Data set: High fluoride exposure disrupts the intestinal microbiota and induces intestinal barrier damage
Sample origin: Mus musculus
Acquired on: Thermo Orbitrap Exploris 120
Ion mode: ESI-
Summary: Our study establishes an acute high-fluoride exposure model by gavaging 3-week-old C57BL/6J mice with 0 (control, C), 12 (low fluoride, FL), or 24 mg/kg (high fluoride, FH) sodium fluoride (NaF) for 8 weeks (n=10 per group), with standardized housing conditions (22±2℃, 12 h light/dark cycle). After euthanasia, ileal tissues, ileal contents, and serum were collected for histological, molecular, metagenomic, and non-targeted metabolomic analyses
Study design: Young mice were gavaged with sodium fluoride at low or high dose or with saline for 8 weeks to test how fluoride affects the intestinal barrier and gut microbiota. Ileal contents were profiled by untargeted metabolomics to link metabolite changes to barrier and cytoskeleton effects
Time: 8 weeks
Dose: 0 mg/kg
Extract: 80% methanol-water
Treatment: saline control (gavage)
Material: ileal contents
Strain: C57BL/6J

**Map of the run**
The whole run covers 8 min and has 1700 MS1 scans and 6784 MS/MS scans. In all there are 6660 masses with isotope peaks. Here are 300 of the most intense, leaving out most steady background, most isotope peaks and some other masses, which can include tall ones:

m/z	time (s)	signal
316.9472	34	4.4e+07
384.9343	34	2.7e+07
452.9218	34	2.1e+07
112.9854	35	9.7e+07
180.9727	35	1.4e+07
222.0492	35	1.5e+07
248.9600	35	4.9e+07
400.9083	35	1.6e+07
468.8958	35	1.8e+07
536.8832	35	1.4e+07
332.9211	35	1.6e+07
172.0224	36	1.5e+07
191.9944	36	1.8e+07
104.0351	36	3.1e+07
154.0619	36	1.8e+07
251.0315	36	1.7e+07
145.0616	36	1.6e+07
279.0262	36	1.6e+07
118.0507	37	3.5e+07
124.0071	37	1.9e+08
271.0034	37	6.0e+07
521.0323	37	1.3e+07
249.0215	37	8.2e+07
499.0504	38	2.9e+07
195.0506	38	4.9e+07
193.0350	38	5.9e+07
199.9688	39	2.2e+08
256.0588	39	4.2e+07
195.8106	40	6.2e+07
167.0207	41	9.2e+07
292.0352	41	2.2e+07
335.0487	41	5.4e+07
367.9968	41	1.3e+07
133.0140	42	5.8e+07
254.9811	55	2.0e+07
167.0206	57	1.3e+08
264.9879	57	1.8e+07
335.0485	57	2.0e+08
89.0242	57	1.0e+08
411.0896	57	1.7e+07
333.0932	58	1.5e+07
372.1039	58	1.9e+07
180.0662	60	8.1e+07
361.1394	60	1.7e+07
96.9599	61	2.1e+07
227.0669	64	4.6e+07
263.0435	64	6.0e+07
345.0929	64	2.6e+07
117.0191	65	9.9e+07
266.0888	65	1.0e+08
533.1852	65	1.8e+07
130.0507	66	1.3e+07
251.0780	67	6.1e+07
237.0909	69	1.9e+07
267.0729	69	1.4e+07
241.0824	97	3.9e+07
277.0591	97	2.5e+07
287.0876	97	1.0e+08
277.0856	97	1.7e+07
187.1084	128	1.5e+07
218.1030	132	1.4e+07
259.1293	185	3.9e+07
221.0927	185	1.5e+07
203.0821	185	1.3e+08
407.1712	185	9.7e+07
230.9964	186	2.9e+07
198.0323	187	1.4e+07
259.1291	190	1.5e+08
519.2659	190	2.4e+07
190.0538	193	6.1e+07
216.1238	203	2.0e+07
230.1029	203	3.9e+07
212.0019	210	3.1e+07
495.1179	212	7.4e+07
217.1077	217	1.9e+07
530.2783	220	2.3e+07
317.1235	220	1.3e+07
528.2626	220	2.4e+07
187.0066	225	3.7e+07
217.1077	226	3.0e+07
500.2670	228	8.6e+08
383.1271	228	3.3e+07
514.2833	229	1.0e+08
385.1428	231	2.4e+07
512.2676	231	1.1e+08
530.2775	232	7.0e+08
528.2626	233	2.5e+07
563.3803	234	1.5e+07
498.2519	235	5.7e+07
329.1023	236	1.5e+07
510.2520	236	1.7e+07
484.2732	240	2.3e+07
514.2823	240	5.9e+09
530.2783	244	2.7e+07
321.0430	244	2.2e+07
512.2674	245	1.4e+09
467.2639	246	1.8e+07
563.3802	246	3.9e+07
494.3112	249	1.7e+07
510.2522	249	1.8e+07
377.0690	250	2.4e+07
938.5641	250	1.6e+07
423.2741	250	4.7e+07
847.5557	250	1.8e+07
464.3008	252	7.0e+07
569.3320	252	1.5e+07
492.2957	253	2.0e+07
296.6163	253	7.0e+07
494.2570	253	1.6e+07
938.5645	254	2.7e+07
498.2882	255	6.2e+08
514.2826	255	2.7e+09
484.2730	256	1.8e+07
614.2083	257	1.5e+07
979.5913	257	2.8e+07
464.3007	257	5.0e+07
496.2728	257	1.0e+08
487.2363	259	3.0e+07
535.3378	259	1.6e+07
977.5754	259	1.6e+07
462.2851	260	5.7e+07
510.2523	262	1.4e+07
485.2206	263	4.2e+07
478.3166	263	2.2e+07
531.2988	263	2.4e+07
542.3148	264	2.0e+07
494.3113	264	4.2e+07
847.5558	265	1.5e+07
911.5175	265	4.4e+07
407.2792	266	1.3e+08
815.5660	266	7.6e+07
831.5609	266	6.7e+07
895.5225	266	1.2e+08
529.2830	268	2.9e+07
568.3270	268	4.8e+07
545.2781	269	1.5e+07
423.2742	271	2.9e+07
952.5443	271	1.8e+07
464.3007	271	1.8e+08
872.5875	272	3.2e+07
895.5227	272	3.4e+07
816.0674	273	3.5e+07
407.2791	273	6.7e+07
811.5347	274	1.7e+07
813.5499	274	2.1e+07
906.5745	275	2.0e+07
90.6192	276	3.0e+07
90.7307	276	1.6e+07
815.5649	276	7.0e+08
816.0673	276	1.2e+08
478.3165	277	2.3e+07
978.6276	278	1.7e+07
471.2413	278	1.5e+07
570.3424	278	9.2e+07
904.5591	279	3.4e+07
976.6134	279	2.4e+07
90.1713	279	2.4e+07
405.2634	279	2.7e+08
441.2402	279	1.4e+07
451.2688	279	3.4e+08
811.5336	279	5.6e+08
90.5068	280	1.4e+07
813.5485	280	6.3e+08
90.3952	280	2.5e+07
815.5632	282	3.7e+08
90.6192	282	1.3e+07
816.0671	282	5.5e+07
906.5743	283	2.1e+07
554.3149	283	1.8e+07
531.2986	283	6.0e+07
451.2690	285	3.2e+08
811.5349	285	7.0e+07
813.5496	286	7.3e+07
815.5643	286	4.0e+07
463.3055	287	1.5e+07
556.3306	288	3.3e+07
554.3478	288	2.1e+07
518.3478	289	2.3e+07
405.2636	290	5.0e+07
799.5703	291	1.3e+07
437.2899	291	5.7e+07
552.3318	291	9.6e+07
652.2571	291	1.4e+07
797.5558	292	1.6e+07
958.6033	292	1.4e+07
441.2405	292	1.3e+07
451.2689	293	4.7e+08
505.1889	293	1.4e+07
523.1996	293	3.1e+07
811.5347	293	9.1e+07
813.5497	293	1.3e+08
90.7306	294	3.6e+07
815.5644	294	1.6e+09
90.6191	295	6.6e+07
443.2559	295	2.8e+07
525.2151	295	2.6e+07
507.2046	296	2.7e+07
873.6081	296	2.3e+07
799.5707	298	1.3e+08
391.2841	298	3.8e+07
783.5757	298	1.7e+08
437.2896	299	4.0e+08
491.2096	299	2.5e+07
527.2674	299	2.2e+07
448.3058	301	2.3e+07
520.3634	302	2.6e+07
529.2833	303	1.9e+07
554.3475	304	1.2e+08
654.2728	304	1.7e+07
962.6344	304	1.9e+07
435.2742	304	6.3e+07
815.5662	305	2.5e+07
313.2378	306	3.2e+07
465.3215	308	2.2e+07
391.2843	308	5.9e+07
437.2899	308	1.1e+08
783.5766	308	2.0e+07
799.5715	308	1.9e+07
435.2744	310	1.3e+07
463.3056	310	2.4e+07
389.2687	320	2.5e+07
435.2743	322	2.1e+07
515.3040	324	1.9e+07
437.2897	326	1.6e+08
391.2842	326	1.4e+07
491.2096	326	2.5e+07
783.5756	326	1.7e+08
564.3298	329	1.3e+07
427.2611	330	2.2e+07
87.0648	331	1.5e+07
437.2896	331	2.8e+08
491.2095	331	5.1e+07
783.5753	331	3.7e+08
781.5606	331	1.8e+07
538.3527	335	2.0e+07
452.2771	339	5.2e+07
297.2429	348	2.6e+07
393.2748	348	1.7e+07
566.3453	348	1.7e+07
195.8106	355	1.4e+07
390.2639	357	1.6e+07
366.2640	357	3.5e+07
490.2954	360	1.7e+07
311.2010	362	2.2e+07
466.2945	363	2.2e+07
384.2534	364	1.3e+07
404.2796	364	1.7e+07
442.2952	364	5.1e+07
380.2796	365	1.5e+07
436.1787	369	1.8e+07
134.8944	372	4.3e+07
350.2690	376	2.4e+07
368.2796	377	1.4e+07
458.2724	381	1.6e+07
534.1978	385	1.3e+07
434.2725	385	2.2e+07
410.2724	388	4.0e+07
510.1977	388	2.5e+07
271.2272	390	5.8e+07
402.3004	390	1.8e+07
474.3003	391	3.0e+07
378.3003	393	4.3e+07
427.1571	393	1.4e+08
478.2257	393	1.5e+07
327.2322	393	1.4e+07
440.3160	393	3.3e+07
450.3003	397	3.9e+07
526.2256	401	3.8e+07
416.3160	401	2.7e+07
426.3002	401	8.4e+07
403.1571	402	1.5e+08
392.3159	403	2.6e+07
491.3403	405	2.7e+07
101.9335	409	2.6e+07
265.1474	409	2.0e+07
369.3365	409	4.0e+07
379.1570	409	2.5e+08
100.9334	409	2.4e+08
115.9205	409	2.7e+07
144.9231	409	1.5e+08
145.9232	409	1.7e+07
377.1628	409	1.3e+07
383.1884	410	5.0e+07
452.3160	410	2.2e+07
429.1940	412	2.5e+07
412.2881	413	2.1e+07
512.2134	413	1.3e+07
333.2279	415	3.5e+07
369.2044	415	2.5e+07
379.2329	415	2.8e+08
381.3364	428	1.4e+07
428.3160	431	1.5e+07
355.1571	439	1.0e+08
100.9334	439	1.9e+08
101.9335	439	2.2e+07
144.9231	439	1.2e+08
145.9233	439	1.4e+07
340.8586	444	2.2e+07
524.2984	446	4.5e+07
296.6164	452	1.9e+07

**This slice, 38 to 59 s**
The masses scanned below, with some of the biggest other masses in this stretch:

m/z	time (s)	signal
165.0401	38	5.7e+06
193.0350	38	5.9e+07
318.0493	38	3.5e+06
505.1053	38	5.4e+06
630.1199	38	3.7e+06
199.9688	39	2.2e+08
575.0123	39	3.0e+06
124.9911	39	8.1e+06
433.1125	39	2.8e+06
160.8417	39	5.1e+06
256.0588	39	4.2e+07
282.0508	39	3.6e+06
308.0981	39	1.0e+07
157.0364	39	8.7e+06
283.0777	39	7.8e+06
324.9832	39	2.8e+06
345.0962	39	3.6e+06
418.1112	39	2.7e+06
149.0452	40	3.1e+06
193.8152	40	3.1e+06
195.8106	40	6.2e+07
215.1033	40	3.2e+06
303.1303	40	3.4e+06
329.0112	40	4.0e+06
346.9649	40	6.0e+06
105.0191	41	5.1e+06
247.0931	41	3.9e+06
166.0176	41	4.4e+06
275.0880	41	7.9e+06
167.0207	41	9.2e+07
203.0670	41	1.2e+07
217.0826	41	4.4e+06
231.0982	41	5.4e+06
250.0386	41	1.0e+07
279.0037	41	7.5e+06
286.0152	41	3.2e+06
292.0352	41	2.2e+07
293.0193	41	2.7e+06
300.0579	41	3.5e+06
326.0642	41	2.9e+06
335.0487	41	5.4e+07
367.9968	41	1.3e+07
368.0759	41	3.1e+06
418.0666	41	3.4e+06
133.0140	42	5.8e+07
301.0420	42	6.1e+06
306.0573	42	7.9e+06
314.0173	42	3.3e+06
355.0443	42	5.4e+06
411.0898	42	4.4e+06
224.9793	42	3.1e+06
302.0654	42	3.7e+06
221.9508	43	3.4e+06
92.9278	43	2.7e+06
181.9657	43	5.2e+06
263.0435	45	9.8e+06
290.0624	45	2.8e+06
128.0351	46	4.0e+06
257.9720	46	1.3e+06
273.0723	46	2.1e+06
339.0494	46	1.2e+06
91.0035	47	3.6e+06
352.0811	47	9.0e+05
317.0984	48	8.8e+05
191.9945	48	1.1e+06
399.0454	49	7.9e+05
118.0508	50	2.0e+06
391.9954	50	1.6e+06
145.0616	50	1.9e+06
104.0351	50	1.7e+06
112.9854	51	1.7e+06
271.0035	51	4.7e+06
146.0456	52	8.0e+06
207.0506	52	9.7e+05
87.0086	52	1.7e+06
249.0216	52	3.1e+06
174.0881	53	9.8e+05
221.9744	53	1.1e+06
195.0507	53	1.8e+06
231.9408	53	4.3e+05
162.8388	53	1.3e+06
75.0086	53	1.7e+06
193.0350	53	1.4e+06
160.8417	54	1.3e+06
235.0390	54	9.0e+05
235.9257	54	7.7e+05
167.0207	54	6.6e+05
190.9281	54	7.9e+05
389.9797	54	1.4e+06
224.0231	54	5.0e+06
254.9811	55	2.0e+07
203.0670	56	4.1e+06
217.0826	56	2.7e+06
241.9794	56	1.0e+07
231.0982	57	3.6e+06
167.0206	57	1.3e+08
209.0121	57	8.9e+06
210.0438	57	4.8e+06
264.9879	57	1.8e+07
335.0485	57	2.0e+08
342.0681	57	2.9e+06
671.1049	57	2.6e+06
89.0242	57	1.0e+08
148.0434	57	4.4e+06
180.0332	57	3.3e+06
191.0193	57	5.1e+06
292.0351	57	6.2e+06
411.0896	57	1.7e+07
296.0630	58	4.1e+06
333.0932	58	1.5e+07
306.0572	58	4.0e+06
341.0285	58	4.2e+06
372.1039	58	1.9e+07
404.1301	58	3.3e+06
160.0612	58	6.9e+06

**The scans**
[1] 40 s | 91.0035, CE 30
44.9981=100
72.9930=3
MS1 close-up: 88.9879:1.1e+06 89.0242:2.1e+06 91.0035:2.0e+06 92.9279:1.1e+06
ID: The ion is C2H3O4-. Another ion of the same compound would help confirm this. Estimated probability 0.98.
Peaks: 44.9981 CHO2- (loss of CH2O2)

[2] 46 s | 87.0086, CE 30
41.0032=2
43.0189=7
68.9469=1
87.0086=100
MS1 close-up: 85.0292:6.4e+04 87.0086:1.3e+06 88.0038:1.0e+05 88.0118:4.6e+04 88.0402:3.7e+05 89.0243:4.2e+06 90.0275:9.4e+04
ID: The ion is C3H3O3-. Estimated probability 1.00.
Peaks: 87.0086 C3H3O3- (precursor); 43.0189 C2H3O- (loss of CO2); 41.0032 C2HO- (loss of CH2O2)

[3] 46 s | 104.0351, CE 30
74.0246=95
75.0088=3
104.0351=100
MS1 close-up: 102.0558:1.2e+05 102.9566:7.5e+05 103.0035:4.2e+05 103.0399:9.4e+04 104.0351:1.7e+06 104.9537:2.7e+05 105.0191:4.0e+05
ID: Tentatively SERINE, NC(CO)C(=O)O (C3H7NO3, [M-H]-). Estimated probability 0.66.
Candidates for C3H7NO3 [M-H]-, with the chance of each: SERINE, NC(CO)C(=O)O, p=0.66; 2,3-dihydroxypropanamide, NC(=O)C(O)CO, p=0.08; not listed, p=0.26
Peaks: 104.0351 C3H6NO3- (precursor); 74.0246 C2H4NO2- (loss of CH2O)

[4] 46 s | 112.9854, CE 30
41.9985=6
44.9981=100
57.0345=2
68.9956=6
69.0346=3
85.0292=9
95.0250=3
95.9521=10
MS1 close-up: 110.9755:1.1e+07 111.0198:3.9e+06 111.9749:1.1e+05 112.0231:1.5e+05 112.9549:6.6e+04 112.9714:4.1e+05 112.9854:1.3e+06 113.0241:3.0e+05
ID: Best ion formula, uncertain: C2F3O2-. Much of the strong signal is not assigned to this ion.

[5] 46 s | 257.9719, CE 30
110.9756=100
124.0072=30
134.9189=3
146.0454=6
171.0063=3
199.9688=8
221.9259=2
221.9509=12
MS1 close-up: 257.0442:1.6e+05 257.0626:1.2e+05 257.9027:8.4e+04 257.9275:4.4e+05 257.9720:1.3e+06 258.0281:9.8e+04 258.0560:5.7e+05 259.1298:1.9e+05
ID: Neutral losses: 2 H2O to 221.9509. Formula: undetermined. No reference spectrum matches.

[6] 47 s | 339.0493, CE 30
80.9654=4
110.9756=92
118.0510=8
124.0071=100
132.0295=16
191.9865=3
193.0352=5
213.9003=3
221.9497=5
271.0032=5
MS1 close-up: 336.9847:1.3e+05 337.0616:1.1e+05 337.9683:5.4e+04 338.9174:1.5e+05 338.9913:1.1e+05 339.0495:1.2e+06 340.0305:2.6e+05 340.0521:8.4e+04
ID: Formula candidates: C10H15N2O9S- 0.43; C12H12N4O6P- 0.17. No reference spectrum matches.

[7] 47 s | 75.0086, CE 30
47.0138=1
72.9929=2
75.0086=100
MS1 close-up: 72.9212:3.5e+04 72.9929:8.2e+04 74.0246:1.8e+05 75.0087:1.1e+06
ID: Best ion formula, uncertain: C2H3O3-. Possibly formed in the source.

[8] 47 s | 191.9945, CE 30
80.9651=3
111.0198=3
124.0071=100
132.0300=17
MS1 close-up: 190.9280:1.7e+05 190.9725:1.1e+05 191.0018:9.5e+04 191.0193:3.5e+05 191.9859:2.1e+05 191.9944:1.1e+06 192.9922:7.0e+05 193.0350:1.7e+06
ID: Likely Taurine, NCCS(=O)(=O)O (C2H7NO3S, [M-H+HCOONa]-). Another ion of the same compound would help confirm this. Estimated probability 0.75.
Peaks: 124.0071 C2H6NO3S- taurine

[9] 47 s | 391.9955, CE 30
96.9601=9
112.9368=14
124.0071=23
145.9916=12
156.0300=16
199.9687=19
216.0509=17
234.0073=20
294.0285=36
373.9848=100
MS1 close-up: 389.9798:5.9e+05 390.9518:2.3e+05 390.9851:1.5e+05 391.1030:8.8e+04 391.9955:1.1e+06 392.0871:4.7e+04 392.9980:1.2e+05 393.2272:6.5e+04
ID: Best ion formula, uncertain: C9H14NO12S2-. Estimated probability 0.56.
Peaks: 373.9848 C9H12NO11S2- (loss of H2O); 294.0285 C9H12NO8S- (loss of H2O4S); 234.0073 C7H8NO6S-; 216.0509 C8H10NO6-; 156.0300 C6H6NO4-; 145.9916 C4H4NO3S-; 124.0071 C2H6NO3S-; 112.9368 HO3S2-; 96.9601 HO4S-

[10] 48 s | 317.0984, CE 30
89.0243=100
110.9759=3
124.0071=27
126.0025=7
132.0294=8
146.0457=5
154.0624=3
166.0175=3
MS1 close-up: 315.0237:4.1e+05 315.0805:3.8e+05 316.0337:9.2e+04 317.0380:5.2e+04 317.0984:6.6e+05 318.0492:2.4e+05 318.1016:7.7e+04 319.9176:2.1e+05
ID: Best ion formula, uncertain: C12H17N2O8-. Estimated probability 0.80.
Peaks: 146.0457 C5H8NO4-; 132.0294 C4H6NO4-; 89.0243 C3H5O3-

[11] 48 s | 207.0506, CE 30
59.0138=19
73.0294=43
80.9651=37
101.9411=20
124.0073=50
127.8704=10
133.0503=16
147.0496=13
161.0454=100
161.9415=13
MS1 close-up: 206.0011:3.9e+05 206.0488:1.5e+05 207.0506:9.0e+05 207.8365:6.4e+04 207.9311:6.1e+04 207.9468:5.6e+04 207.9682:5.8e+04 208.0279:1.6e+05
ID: The ion is C7H11O7-. Estimated probability 0.99.
Peaks: 161.0454 C6H9O5- (loss of CH2O2); 133.0503 C5H9O4- (loss of C2H2O3); 73.0294 C3H5O2-; 59.0138 C2H3O2-

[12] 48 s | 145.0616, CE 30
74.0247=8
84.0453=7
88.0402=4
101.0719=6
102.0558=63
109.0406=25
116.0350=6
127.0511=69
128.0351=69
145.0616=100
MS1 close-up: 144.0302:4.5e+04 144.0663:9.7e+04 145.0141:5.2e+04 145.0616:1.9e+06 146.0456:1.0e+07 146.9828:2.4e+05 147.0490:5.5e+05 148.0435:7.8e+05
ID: Neutral formula C5H10N2O3 ([M-H]-); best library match Glutamine, SMILES NC(=O)CCC(N)C(=O)O.
Peaks: 145.0616 C5H9N2O3- (precursor); 128.0351 C5H6NO3- (loss of NH3); 127.0511 C5H7N2O2- (loss of H2O); 116.0350 C4H6NO3- (loss of CH3N); 109.0406 C5H5N2O- (loss of 2 H2O); 102.0558 C4H8NO2- (loss of HNCO); 101.0719 C4H9N2O- (loss of CO2); 84.0453 C4H6NO- (loss of CH3NO2); 74.0247 C2H4NO2- glycinate

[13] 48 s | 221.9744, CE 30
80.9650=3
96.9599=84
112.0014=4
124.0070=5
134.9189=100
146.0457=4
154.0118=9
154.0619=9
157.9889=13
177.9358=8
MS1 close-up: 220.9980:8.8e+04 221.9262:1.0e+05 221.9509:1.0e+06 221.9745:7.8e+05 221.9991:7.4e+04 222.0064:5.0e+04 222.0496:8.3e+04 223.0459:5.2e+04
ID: Reads as inorganic or metal-containing ion. Estimated probability 0.80. The spectrum may be mixed.

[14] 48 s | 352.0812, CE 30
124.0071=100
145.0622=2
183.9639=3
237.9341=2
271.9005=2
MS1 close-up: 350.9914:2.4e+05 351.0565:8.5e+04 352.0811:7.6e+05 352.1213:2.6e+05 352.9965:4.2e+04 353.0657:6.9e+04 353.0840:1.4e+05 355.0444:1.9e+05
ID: Formula candidates: C11H18N3O8S- 0.48. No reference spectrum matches.

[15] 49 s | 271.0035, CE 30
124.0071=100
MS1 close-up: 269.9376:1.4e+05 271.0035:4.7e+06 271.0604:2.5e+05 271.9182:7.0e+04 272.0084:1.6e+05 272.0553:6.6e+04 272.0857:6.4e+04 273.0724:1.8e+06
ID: Best ion formula, uncertain: C4H12N2NaO6S2-. Another ion of the same compound would help confirm this. Estimated probability 0.87.
Peaks: 124.0071 C2H6NO3S-

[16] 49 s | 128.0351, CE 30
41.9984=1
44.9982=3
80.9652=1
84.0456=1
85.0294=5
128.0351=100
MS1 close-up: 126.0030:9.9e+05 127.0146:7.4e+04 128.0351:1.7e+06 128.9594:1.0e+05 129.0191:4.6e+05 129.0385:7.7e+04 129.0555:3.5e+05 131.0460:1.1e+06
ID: The ion is C5H6NO3-. Possibly formed in the source. Estimated probability 1.00.
Peaks: 128.0351 C5H6NO3- (precursor); 85.0294 C4H5O2- (loss of HNCO); 84.0456 C4H6NO- (loss of CO2); 44.9982 CHO2- (loss of C4H5NO); 41.9984 CNO- (loss of C4H6O2)

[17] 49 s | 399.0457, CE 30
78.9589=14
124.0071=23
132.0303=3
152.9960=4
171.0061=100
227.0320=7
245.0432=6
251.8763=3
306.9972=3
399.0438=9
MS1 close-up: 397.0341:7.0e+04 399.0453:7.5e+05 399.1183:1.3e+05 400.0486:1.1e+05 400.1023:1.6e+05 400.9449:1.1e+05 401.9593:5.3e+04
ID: Tentatively bis(glycerophospho)glycerol, O=P(O)(OCC(O)CO)OCC(O)COP(=O)(O)OCC(O)CO (C9H22O13P2, [M-H]-). Estimated probability 0.62.
Candidates for C9H22O13P2 [M-H]-, with the chance of each: bis(glycerophospho)glycerol, O=P(O)(OCC(O)CO)OCC(O)COP(=O)(O)OCC(O)CO, p=0.62; O=P(O)(OCC(O)CO)OP(=O)(OCC(O)CO)OCC(O)CO, p=0.03; not listed, p=0.35
Peaks: 399.0438 C9H21O13P2- (precursor); 245.0432 C6H14O8P-; 227.0320 C6H12O7P-; 171.0061 C3H8O6P-; 152.9960 C3H6O5P-; 78.9589 O3P-

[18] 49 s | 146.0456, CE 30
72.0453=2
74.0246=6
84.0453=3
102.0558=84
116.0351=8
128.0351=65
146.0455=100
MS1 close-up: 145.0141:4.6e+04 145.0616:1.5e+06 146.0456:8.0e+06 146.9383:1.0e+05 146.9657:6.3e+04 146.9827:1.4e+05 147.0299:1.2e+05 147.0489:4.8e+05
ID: The ion is C5H8NO4-. Estimated probability 1.00.
Peaks: 146.0455 C5H8NO4- (precursor); 128.0351 C5H6NO3- (loss of H2O); 116.0351 C4H6NO3- (loss of CH2O); 102.0558 C4H8NO2- (loss of CO2); 74.0246 C2H4NO2- (loss of C3H4O2)

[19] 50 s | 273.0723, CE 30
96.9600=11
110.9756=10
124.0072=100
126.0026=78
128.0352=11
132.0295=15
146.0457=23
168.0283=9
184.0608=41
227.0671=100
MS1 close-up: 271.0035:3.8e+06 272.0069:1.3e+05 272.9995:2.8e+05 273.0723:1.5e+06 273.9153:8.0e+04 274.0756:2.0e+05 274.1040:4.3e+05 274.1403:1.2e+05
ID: The ion is C10H13N2O7-. Estimated probability 0.99.
Peaks: 227.0671 C9H11N2O5- (loss of CH2O2); 184.0608 C8H10NO4- (loss of C2H3NO3); 146.0457 C5H8NO4-; 132.0295 C4H6NO4-; 128.0352 C5H6NO3-

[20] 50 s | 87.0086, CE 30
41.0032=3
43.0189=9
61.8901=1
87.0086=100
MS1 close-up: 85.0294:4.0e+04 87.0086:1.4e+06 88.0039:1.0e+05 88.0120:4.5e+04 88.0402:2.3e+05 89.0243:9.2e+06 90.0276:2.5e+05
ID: The ion is C3H3O3-. Estimated probability 1.00.
Peaks: 87.0086 C3H3O3- (precursor); 43.0189 C2H3O- (loss of CO2); 41.0032 C2HO- (loss of CH2O2)

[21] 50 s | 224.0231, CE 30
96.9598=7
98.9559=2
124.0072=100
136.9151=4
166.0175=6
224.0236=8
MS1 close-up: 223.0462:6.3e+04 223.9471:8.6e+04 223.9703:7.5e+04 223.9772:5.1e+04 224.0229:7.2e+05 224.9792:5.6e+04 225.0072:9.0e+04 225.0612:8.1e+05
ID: The ion is C6H10NO6S-. Estimated probability 1.00.
Peaks: 224.0236 C6H10NO6S- (precursor); 166.0175 C4H8NO4S- (loss of C2H2O2); 124.0072 C2H6NO3S-; 96.9598 HO4S-

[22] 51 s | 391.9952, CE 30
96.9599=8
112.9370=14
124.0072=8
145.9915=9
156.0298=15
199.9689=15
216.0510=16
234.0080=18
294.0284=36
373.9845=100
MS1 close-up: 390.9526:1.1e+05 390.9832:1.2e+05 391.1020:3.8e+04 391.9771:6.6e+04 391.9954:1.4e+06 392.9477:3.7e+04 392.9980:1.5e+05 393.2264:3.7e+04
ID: Best ion formula, uncertain: C9H14NO12S2-. Estimated probability 0.56.
Peaks: 373.9845 C9H12NO11S2- (loss of H2O); 294.0284 C9H12NO8S- (loss of H2O4S); 234.0080 C7H8NO6S-; 216.0510 C8H10NO6-; 156.0298 C6H6NO4-; 145.9915 C4H4NO3S-; 124.0072 C2H6NO3S-; 112.9370 HO3S2-; 96.9599 HO4S-

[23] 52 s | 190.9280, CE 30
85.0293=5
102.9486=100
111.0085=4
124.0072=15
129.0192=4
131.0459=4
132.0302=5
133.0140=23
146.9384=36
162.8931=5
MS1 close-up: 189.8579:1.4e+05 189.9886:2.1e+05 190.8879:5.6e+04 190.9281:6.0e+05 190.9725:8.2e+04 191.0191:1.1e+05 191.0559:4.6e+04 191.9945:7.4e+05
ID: Reads as inorganic or metal-containing ion. This scan alone may not settle the call. Estimated probability 0.78.

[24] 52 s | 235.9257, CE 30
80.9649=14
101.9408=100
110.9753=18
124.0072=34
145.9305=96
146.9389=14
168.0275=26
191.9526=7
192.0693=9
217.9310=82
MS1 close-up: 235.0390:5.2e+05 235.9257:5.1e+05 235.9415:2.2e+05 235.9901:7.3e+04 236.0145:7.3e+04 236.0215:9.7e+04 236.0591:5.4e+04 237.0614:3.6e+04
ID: Reads as inorganic or metal-containing ion. This scan alone may not settle the call. Estimated probability 0.78. The spectrum may be mixed.

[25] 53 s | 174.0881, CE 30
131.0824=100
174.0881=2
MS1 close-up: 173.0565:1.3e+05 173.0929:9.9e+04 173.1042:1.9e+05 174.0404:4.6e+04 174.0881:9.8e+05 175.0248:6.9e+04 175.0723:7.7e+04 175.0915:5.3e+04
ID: Likely Citrulline, NC(=O)NCCCC(N)C(=O)O (C6H13N3O3, [M-H]-). Estimated probability 0.75. Likely class: Carboxylic acids and derivatives.
Candidates for C6H13N3O3 [M-H]-, with the chance of each: Citrulline, NC(=O)NCCCC(N)C(=O)O, p=0.75; not listed, p=0.25
Peaks: 174.0881 C6H12N3O3- (precursor); 131.0824 C5H11N2O2- (loss of HNCO)

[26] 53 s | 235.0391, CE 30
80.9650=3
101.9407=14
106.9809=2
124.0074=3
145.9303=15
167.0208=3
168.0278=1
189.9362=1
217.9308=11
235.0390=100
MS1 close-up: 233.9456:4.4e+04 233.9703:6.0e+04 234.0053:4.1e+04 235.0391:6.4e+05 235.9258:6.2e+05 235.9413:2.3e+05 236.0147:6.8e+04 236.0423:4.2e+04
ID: Reads as inorganic or metal-containing ion. Estimated probability 0.80.

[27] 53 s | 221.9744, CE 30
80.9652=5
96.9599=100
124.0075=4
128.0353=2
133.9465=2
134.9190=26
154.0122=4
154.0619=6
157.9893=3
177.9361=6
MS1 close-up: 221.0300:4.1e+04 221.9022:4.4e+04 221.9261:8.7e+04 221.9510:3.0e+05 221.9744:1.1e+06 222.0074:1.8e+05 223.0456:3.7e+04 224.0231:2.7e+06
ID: Reads as inorganic or metal-containing ion. Estimated probability 0.80.

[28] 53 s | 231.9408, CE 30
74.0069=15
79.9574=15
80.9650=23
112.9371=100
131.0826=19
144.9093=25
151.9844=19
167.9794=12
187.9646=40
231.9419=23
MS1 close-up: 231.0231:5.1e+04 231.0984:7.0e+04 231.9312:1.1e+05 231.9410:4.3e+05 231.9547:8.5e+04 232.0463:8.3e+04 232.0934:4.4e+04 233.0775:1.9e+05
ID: [M-H]- of C3H7NO5S3; a weak lead is 3-(Sulfodisulfanyl)-alanine, NC(CSSS(=O)(=O)O)C(=O)O or something close to it. Estimated probability 0.50. Likely class: Carboxylic acids and derivatives.
Candidates for C3H7NO5S3 [M-H]-, with the chance of each: 3-(Sulfodisulfanyl)-alanine, NC(CSSS(=O)(=O)O)C(=O)O, p=0.40; not listed, p=0.60
Peaks: 231.9419 C3H6NO5S3- (precursor); 167.9794 C3H6NO3S2- (loss of O2S); 151.9844 C3H6NO2S2- (loss of SO3); 144.9093 HO3S3- (loss of C3H5NO2); 112.9371 HO3S2-; 80.9650 HO3S-; 74.0069 C2H4NS-

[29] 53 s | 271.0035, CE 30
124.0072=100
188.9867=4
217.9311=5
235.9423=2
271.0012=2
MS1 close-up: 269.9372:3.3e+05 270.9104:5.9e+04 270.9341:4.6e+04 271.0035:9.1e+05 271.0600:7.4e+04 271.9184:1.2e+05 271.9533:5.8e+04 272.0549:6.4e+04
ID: Best ion formula, uncertain: C4H12N2NaO6S2-. Another ion of the same compound would help confirm this. Estimated probability 0.87.
Peaks: 271.0012 C4H12N2NaO6S2- (precursor); 124.0072 C2H6NO3S-

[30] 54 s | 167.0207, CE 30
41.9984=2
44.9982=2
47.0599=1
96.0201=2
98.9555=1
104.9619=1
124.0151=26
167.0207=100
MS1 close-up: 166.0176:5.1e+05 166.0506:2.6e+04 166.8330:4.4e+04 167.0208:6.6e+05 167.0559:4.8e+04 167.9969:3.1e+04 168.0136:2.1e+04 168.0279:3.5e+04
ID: The ion is C5H3N4O3-. Estimated probability 1.00.
Peaks: 167.0207 C5H3N4O3- (precursor); 124.0151 C4H2N3O2- (loss of HNCO); 96.0201 C3H2N3O- (loss of C2HNO2); 44.9982 CHO2-; 41.9984 CNO-

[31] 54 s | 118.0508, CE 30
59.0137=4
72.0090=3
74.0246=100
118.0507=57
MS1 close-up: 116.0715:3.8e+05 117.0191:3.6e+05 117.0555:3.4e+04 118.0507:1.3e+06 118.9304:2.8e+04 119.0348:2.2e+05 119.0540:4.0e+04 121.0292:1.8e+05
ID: Tentatively threonine, CC(O)C(N)C(=O)O (C4H9NO3, [M-H]-). Estimated probability 0.70. Likely class: Carboxylic acids and derivatives.
Candidates for C4H9NO3 [M-H]-, with the chance of each: threonine, CC(O)C(N)C(=O)O, p=0.70; not listed, p=0.30
Peaks: 118.0507 C4H8NO3- (precursor); 74.0246 C2H4NO2- (loss of C2H4O); 59.0137 C2H3O2- (loss of C2H5NO)

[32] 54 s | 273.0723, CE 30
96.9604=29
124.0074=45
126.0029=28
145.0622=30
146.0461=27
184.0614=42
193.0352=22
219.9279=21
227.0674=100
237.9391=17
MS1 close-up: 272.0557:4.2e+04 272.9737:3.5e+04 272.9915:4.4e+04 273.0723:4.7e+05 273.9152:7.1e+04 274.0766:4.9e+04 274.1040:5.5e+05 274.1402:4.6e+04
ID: The ion is C10H13N2O7-. Estimated probability 0.99.
Peaks: 227.0674 C9H11N2O5- (loss of CH2O2); 193.0352 C6H9O7- (loss of C4H4N2); 184.0614 C8H10NO4- (loss of C2H3NO3); 146.0461 C5H8NO4-; 145.0622 C5H9N2O3-

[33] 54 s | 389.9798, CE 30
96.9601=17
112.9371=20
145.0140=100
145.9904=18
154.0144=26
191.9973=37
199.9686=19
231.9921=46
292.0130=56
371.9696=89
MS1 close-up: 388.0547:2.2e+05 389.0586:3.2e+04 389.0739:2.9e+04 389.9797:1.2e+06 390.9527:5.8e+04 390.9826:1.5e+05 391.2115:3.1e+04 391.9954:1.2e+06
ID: Best ion formula, uncertain: C9H12NO12S2-. Estimated probability 0.75.
Peaks: 371.9696 C9H10NO11S2- (loss of H2O); 292.0130 C9H10NO8S- (loss of H2O4S); 231.9921 C7H6NO6S-; 191.9973 C5H6NO5S-; 154.0144 C6H4NO4-; 145.9904 C4H4NO3S-; 112.9371 HO3S2-; 96.9601 HO4S-

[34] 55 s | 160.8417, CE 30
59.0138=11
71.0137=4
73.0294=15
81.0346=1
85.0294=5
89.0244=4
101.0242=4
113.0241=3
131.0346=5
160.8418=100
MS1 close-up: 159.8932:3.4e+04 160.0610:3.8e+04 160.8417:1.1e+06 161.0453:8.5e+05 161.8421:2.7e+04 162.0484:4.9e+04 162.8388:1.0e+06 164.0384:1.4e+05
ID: Formula: undetermined. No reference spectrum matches.

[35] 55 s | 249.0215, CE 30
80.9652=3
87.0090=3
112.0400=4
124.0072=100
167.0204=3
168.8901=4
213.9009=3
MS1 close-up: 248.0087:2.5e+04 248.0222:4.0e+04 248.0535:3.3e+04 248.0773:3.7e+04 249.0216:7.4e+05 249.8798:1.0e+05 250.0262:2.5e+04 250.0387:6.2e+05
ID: Best ion formula, uncertain: C4H13N2O6S2-. Estimated probability 0.89.
Peaks: 124.0072 C2H6NO3S-

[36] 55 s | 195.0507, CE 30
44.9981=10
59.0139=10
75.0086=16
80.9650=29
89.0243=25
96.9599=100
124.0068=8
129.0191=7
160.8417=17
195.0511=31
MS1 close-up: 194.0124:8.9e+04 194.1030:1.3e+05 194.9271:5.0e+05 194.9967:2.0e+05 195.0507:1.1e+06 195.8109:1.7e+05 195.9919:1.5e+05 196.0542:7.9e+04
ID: The ion is C6H11O7-. Much of the strong signal is not assigned to this ion.

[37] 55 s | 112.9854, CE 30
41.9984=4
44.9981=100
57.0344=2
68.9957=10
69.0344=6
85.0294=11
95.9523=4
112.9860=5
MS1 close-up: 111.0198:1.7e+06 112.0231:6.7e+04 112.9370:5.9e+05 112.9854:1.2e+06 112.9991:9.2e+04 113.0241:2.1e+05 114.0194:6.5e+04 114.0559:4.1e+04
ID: Best ion formula, uncertain: C2F3O2-.

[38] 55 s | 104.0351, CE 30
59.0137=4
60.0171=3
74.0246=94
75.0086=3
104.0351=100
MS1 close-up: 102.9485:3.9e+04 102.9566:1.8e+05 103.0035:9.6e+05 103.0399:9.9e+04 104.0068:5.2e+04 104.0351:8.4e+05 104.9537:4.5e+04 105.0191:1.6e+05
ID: Tentatively SERINE, NC(CO)C(=O)O (C3H7NO3, [M-H]-). Estimated probability 0.66.
Candidates for C3H7NO3 [M-H]-, with the chance of each: SERINE, NC(CO)C(=O)O, p=0.66; 2,3-dihydroxypropanamide, NC(=O)C(O)CO, p=0.08; not listed, p=0.26
Peaks: 104.0351 C3H6NO3- (precursor); 74.0246 C2H4NO2- (loss of CH2O); 59.0137 C2H3O2- (loss of CH3NO)

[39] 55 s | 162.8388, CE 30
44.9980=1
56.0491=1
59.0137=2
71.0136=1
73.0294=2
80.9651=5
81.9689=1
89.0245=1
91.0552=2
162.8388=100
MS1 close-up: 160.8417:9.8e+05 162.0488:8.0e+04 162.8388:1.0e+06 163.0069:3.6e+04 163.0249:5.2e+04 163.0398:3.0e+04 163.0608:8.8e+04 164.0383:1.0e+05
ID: Formula: undetermined. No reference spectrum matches.

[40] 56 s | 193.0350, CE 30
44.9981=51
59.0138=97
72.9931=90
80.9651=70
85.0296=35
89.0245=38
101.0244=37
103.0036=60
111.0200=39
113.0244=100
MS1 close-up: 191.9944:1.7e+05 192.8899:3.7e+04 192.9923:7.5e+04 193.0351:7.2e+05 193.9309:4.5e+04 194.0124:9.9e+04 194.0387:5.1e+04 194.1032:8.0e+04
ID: The ion is C6H9O7-. Estimated probability 1.00.
Peaks: 113.0244 C5H5O3- (loss of CH4O4); 103.0036 C3H3O4- (loss of C3H6O3); 101.0244 C4H5O3- (loss of C2H4O4); 89.0245 C3H5O3-; 85.0296 C4H5O2-; 72.9931 C2HO3-; 59.0138 C2H3O2-; 44.9981 CHO2-

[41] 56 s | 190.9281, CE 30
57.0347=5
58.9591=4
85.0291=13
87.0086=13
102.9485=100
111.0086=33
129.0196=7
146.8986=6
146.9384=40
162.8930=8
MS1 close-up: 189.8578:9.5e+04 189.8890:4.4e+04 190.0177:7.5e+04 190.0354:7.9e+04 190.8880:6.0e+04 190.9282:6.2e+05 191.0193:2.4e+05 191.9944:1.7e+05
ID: Reads as inorganic or metal-containing ion. Estimated probability 0.80.

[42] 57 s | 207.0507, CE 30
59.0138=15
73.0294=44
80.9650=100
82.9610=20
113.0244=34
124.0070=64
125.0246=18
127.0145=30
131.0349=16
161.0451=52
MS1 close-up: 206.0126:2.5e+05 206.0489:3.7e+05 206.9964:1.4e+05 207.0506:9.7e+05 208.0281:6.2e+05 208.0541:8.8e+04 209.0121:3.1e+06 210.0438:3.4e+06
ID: The ion is C7H11O7-. Estimated probability 0.99.
Peaks: 161.0451 C6H9O5- (loss of CH2O2); 131.0349 C5H7O4- (loss of C2H4O3); 125.0246 C6H5O3-; 113.0244 C5H5O3- (loss of C2H6O4); 73.0294 C3H5O2-; 59.0138 C2H3O2-

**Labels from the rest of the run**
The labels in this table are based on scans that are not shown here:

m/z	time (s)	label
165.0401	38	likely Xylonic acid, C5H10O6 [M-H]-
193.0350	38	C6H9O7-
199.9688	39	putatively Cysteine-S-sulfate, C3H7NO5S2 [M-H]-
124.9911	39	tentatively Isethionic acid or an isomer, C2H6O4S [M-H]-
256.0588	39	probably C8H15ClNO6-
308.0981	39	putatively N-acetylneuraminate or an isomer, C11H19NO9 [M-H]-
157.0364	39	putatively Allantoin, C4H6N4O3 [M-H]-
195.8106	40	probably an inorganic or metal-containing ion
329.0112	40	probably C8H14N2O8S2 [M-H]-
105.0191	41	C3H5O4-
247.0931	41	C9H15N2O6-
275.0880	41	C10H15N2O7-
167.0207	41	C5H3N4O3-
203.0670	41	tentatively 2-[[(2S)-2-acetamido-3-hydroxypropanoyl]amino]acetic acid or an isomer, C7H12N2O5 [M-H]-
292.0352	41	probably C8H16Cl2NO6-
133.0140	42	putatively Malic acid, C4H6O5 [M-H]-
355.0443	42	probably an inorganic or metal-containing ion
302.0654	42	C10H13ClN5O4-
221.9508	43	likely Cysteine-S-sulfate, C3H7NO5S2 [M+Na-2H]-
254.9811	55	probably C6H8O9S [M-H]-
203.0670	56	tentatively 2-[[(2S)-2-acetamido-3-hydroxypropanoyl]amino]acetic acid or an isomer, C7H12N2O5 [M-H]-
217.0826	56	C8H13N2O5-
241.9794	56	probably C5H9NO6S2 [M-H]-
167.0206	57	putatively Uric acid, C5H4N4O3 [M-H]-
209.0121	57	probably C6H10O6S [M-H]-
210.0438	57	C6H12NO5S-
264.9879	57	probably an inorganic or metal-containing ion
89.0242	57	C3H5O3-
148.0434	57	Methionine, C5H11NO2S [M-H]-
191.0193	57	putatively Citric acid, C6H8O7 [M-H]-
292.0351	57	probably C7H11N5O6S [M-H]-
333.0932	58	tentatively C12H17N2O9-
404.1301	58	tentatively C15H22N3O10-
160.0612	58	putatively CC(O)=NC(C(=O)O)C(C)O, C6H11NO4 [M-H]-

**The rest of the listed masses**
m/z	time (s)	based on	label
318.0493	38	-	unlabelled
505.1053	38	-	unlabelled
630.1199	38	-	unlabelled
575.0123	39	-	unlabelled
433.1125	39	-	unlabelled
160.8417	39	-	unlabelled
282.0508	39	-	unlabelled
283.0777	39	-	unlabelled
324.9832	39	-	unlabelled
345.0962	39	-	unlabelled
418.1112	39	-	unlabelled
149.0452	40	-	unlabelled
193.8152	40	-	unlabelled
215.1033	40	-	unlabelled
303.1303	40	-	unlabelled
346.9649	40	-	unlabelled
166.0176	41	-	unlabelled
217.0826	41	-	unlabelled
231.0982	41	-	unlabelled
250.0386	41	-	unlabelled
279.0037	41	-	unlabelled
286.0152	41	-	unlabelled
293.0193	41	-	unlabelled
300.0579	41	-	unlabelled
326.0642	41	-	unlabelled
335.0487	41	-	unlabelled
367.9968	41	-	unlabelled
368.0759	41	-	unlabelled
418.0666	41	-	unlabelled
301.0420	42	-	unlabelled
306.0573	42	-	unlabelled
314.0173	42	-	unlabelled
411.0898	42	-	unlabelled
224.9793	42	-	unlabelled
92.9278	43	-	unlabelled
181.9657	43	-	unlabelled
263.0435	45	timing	probably [M+Cl]- of the molecule that gives 273.0723 (C9H12N2O5)
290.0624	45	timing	probably [M+NO3]- of the molecule that gives 273.0723 (C9H12N2O5)
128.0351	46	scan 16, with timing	C5H6NO3-, probably an in-source fragment of the molecule that gives 273.0723 (C9H12N2O5)
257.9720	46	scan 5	unlabelled
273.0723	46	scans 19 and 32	C10H13N2O7-, which with 263.0435, 290.0624 and 128.0351 fits [M+HCOO]- of C9H12N2O5
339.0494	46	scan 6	unlabelled
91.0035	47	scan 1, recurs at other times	probably C2H3O4- (perhaps background, or a peak's tail)
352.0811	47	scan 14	unlabelled
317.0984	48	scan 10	tentatively C12H17N2O8-
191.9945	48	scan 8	likely Taurine, C2H7NO3S [M-H+HCOONa]-
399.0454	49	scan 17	tentatively bis(glycerophospho)glycerol, C9H22O13P2 [M-H]-
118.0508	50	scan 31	tentatively threonine, C4H9NO3 [M-H]-
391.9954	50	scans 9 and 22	tentatively C9H14NO12S2-
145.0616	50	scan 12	putatively Glutamine, C5H10N2O3 [M-H]-
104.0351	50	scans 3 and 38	tentatively SERINE, C3H7NO3 [M-H]-
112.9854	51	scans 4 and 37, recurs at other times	tentatively C2F3O2- (the spectrum may be mixed) (perhaps background, or a peak's tail)
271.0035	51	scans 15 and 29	tentatively C4H12N2NaO6S2-
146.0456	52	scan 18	C5H8NO4-
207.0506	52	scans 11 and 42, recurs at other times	C7H11O7- (perhaps background, or a peak's tail)
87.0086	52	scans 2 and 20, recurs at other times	C3H3O3- (perhaps background, or a peak's tail)
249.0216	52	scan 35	tentatively C4H13N2O6S2-
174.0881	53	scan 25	likely Citrulline, C6H13N3O3 [M-H]-
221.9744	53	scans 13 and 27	probably an inorganic or metal-containing ion
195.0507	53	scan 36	probably C6H11O7- (the spectrum may be mixed)
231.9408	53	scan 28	tentatively 3-(Sulfodisulfanyl)-alanine or an isomer, C3H7NO5S3 [M-H]-
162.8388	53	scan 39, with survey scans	probably an isotope peak of 160.8417
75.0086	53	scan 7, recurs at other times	tentatively C2H3O3- (perhaps background, or a peak's tail)
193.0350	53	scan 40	C6H9O7-
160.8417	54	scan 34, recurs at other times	unlabelled (perhaps background, or a peak's tail)
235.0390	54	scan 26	probably an inorganic or metal-containing ion
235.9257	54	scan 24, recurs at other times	probably an inorganic or metal-containing ion (perhaps background, or a peak's tail)
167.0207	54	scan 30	C5H3N4O3-
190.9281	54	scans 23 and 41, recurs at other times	probably an inorganic or metal-containing ion (perhaps background, or a peak's tail)
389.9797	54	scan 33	tentatively C9H12NO12S2-
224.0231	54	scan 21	C6H10NO6S-
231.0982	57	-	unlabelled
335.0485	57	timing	probably [2M-H]- of the molecule that gives 167.0206 (putatively Uric acid)
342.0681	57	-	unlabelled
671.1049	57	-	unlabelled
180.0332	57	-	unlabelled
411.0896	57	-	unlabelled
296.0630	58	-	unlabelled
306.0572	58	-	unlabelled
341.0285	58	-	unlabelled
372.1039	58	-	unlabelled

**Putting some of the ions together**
- At 46 s, 4 masses probably come from one molecule, C9H12N2O5: 273.0723 [M+HCOO]-, 263.0435 [M+Cl]-, 290.0624 [M+NO3]- and 128.0351 fragment.
- At 57 s, 2 masses probably come from one molecule, putatively Uric acid (C5H4N4O3): 167.0206 [M-H]- and 335.0485 [2M-H]-.